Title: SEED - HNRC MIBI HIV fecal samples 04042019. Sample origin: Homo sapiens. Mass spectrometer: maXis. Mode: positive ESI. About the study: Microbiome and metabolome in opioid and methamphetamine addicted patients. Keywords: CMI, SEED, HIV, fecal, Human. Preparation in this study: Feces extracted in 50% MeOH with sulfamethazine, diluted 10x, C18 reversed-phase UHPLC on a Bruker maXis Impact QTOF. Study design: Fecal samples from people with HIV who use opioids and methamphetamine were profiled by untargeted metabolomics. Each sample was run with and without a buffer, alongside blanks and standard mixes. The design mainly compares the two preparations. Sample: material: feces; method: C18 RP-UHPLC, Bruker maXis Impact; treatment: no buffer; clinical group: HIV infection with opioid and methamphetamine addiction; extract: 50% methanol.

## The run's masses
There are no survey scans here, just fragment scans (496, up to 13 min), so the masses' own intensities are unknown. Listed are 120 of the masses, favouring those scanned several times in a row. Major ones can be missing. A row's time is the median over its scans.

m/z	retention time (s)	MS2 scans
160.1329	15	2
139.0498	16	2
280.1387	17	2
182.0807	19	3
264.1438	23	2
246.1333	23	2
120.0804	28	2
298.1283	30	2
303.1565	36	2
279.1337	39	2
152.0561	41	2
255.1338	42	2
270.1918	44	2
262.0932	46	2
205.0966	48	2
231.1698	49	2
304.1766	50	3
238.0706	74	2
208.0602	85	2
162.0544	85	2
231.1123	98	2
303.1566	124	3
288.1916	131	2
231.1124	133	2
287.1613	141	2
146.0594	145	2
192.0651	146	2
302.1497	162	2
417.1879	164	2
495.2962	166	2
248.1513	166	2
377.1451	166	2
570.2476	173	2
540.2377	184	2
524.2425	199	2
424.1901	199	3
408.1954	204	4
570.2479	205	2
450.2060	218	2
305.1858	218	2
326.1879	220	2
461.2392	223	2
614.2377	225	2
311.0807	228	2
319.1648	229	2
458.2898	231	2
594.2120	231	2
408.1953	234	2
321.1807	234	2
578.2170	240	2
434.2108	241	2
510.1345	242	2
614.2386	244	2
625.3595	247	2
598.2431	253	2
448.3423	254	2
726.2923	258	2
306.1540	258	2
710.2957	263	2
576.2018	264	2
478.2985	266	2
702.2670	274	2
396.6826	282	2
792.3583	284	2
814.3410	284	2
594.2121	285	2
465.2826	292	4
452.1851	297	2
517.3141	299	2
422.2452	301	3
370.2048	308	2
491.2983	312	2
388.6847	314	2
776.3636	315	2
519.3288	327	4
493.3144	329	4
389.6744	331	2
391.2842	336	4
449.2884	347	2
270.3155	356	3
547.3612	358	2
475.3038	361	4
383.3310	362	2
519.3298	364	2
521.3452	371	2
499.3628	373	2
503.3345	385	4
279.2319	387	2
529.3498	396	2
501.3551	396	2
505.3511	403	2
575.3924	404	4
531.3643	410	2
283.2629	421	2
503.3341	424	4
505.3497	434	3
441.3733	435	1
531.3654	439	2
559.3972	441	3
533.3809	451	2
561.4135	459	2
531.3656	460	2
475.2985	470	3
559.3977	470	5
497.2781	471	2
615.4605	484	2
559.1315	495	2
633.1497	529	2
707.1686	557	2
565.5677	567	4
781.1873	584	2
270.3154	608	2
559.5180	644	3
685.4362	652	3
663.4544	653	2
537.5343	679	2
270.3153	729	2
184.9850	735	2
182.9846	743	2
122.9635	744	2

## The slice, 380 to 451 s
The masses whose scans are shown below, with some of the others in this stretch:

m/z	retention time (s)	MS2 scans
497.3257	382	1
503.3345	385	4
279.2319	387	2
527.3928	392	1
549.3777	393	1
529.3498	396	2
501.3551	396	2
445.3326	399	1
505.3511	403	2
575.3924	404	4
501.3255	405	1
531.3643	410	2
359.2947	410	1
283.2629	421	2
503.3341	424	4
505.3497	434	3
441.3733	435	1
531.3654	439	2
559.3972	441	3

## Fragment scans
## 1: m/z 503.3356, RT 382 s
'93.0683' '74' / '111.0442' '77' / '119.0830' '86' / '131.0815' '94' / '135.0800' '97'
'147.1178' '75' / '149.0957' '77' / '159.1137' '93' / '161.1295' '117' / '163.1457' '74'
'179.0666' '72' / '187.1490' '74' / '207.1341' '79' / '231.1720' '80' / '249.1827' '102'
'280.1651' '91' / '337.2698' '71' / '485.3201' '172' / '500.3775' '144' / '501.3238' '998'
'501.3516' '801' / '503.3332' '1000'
Ion formula probably C28H48NaO6+. This scan alone may not settle the call.

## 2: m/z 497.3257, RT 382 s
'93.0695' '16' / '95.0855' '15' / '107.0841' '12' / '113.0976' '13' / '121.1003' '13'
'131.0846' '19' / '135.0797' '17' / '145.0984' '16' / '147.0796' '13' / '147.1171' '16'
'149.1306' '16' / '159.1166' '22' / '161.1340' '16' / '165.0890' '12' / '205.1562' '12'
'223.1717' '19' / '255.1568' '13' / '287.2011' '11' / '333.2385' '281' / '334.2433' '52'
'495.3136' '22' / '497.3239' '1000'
By mass alone: 159.1166 C12H15+, 147.1171 C11H15+, 131.0846 C10H11+, 95.0855 C7H11+, 93.0695 C7H9+.

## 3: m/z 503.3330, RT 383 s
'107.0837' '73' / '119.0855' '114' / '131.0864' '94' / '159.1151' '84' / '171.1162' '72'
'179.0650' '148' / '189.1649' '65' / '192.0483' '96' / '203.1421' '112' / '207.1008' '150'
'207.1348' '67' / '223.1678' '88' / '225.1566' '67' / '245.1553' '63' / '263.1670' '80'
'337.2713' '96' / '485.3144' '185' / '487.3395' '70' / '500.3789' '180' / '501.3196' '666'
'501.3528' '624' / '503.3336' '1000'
Ion formula probably C28H48NaO6+.

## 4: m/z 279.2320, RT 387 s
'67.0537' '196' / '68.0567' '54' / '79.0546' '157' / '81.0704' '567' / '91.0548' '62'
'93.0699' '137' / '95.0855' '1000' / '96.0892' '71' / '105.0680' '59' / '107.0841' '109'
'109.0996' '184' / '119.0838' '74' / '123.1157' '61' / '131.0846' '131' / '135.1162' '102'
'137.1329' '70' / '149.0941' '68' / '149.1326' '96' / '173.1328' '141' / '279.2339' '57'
Ion formula C18H31O2+; adduct and structure open. Confidence 1.00. Likely class: Fatty Acyls.
Peak formulas, by exact mass:
67.0537 = C5H7+
79.0546 = C6H7+
81.0704 = C6H9+ loss of C12H22O2
91.0548 = C7H7+ loss of C11H24O2
93.0699 = C7H9+ loss of C11H22O2
95.0855 = C7H11+ loss of C11H20O2
123.1157 = C9H15+ loss of C9H16O2
131.0846 = C10H11+
135.1162 = C10H15+ loss of C8H16O2
137.1329 = C10H17+ loss of C8H14O2
149.1326 = C11H17+ loss of C7H14O2
279.2339 = C18H31O2+ precursor

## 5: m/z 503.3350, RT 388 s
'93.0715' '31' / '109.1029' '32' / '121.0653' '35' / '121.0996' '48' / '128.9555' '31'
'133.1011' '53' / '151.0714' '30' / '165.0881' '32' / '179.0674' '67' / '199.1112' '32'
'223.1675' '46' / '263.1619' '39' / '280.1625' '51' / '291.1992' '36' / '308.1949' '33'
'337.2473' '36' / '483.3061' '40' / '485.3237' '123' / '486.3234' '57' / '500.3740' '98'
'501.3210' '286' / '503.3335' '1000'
Ion formula probably C28H48NaO6+.

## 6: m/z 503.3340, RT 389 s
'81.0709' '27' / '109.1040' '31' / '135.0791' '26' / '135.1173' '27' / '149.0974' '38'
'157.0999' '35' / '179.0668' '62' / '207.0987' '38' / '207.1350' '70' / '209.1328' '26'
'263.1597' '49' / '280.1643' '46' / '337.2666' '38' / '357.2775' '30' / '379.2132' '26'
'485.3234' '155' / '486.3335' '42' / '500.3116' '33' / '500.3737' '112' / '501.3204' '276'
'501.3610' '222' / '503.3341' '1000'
Ion formula probably C28H48NaO6+.

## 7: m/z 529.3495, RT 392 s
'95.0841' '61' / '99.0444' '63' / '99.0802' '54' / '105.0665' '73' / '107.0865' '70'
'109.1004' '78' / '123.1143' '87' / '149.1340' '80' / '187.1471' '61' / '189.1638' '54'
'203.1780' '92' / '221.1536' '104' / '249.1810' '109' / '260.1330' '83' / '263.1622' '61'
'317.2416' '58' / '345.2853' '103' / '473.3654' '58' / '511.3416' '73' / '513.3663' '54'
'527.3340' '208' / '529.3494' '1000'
Ion formula probably C30H50NaO6+. Confidence 0.55.
Peak formulas, by exact mass:
99.0444 = C5H7O2+
99.0802 = C6H11O+
109.1004 = C8H13+
187.1471 = C14H19+
189.1638 = C14H21+
203.1780 = C15H23+
221.1536 = C14H21O2+
249.1810 = C14H26NaO2+
529.3494 = C30H50NaO6+ precursor

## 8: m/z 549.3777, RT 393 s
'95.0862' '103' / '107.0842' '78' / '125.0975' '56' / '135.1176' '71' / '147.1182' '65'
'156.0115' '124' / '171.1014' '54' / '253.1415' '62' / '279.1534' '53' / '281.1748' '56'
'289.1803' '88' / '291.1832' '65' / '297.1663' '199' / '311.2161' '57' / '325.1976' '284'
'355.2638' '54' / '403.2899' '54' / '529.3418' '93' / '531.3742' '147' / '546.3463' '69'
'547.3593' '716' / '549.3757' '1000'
Ion formula probably C32H53O7+.

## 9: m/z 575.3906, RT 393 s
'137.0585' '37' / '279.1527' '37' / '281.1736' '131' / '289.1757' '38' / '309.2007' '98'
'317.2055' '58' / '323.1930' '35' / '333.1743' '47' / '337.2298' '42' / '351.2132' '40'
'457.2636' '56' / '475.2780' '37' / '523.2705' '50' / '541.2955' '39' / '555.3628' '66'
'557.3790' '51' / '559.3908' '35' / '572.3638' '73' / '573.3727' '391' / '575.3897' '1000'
Tentative formulas, best first: C29H55N2O9+, score 0.29. Losses from the precursor: H2O to 557.3790.

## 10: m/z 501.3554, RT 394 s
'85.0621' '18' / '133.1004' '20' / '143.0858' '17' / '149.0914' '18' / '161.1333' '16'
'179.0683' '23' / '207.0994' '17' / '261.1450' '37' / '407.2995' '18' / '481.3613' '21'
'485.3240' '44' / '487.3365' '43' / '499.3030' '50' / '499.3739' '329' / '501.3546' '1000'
Ion formula probably C29H50NaO5+. This ion alone may not settle the call.

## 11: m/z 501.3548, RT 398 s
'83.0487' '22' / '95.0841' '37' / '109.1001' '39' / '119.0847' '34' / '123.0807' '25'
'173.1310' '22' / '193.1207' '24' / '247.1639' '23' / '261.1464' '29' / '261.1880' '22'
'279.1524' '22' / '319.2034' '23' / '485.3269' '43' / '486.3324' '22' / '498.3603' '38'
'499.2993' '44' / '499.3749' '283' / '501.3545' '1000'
Ion formula C29H50NaO5+; adduct and structure open. This ion alone may not settle the call.

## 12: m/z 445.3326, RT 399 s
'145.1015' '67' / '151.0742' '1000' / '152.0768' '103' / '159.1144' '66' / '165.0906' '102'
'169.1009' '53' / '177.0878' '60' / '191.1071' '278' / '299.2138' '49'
C28H45O4+; most likely C28H44O4 as [M+H]+. No structure assigned. Confidence 0.86. Likely class: Prenol lipids.
Peak formulas, by exact mass:
145.1015 = C11H13+
151.0742 = C9H11O2+
165.0906 = C10H13O2+
169.1009 = C13H13+

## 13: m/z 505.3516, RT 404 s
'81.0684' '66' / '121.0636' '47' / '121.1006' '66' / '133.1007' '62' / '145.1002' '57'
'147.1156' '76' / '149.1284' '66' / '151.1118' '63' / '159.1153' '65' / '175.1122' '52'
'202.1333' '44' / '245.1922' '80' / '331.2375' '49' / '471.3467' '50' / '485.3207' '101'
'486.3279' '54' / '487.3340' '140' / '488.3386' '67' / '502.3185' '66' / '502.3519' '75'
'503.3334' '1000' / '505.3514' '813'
Ion formula probably C30H49O6+.

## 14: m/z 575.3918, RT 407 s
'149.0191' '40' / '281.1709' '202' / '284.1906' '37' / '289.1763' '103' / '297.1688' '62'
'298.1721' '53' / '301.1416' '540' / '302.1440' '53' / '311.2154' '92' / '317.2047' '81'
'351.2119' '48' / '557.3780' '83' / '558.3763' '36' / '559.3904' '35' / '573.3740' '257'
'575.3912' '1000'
Tentative formulas, best first: C29H55N2O9+, score 0.15. Losses from the precursor: H2O to 557.3780.

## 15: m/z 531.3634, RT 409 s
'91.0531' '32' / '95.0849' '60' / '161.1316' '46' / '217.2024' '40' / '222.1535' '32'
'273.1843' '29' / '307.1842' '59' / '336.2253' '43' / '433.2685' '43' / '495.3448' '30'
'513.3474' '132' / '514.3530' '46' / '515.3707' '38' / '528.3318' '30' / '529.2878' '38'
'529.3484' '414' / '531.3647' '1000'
Ion formula probably C30H52NaO6+.

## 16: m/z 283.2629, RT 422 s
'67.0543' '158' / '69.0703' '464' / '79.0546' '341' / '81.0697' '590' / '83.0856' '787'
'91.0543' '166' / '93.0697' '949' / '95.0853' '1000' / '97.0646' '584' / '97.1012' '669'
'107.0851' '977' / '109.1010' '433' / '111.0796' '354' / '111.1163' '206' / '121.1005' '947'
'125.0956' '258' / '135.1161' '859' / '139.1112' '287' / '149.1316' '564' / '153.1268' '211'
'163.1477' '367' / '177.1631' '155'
Ion formula C18H35O2+; adduct and structure open. Confidence 1.00. Likely class: Fatty Acyls.
Peak formulas, by exact mass:
67.0543 = C5H7+
69.0703 = C5H9+
79.0546 = C6H7+
81.0697 = C6H9+
83.0856 = C6H11+
91.0543 = C7H7+
93.0697 = C7H9+
95.0853 = C7H11+ loss of C11H24O2
97.0646 = C6H9O+ loss of C12H26O
97.1012 = C7H13+ loss of C11H22O2
107.0851 = C8H11+
109.1010 = C8H13+ loss of C10H22O2
111.0796 = C7H11O+ loss of C11H24O
111.1163 = C8H15+ loss of C10H20O2
121.1005 = C9H13+
125.0956 = C8H13O+ loss of C10H22O
135.1161 = C10H15+
139.1112 = C9H15O+ loss of C9H20O
149.1316 = C11H17+
153.1268 = C10H17O+ loss of C8H18O

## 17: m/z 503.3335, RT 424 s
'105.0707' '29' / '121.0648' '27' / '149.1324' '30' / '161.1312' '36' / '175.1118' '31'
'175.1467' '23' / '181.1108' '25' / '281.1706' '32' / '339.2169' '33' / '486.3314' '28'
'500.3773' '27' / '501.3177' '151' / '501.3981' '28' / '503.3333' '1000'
Ion formula probably C28H48NaO6+.

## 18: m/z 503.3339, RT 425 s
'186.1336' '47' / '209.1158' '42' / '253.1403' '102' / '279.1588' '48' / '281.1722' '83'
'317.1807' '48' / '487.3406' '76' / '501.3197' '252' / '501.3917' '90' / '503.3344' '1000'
Ion formula probably C28H48NaO6+. This scan alone may not settle the call.

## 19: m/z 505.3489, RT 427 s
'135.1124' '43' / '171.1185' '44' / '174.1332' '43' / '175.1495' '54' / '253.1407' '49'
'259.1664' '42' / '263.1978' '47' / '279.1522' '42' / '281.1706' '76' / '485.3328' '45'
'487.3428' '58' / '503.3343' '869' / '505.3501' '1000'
Ion formula probably C28H50NaO6+.

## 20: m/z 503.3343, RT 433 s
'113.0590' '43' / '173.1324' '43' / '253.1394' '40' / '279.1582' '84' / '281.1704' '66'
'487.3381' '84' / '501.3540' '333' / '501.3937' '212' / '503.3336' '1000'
Ion formula probably C28H48NaO6+. This scan alone may not settle the call.

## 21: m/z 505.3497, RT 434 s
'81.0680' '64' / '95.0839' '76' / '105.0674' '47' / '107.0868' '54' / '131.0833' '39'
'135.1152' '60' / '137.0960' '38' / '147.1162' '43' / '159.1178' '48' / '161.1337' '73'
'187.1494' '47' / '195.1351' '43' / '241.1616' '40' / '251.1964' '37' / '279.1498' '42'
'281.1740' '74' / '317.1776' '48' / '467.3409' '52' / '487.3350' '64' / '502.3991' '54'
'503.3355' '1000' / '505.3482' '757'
Ion formula probably C28H50NaO6+. This scan alone may not settle the call.

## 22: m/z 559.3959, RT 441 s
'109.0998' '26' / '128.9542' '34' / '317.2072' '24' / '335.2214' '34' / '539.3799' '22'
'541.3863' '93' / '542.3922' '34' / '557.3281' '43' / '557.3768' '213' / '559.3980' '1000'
Ion formula probably C32H56NaO6+.

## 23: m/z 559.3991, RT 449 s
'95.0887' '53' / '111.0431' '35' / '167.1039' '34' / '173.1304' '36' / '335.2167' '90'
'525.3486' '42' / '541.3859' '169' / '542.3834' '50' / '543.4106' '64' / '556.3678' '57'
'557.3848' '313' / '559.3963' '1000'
Ion formula probably C34H55O6+.

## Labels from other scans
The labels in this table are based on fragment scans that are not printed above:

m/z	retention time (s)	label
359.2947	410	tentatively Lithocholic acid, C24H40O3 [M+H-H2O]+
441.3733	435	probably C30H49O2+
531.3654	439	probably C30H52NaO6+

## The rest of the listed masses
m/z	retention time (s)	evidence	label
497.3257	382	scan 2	unknown
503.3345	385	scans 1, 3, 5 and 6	tentatively C28H48NaO6+
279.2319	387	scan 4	C18H31O2+
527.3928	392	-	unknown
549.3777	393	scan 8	tentatively C32H53O7+
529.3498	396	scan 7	tentatively C30H50NaO6+
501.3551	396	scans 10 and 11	tentatively C29H50NaO5+
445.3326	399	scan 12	probably C28H44O4 [M+H]+
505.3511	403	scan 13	tentatively C30H49O6+
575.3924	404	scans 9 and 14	unknown
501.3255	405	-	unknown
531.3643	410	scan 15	tentatively C30H52NaO6+
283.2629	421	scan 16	C18H35O2+
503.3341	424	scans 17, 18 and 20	tentatively C28H48NaO6+
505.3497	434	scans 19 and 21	tentatively C28H50NaO6+
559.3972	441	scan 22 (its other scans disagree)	tentatively C32H56NaO6+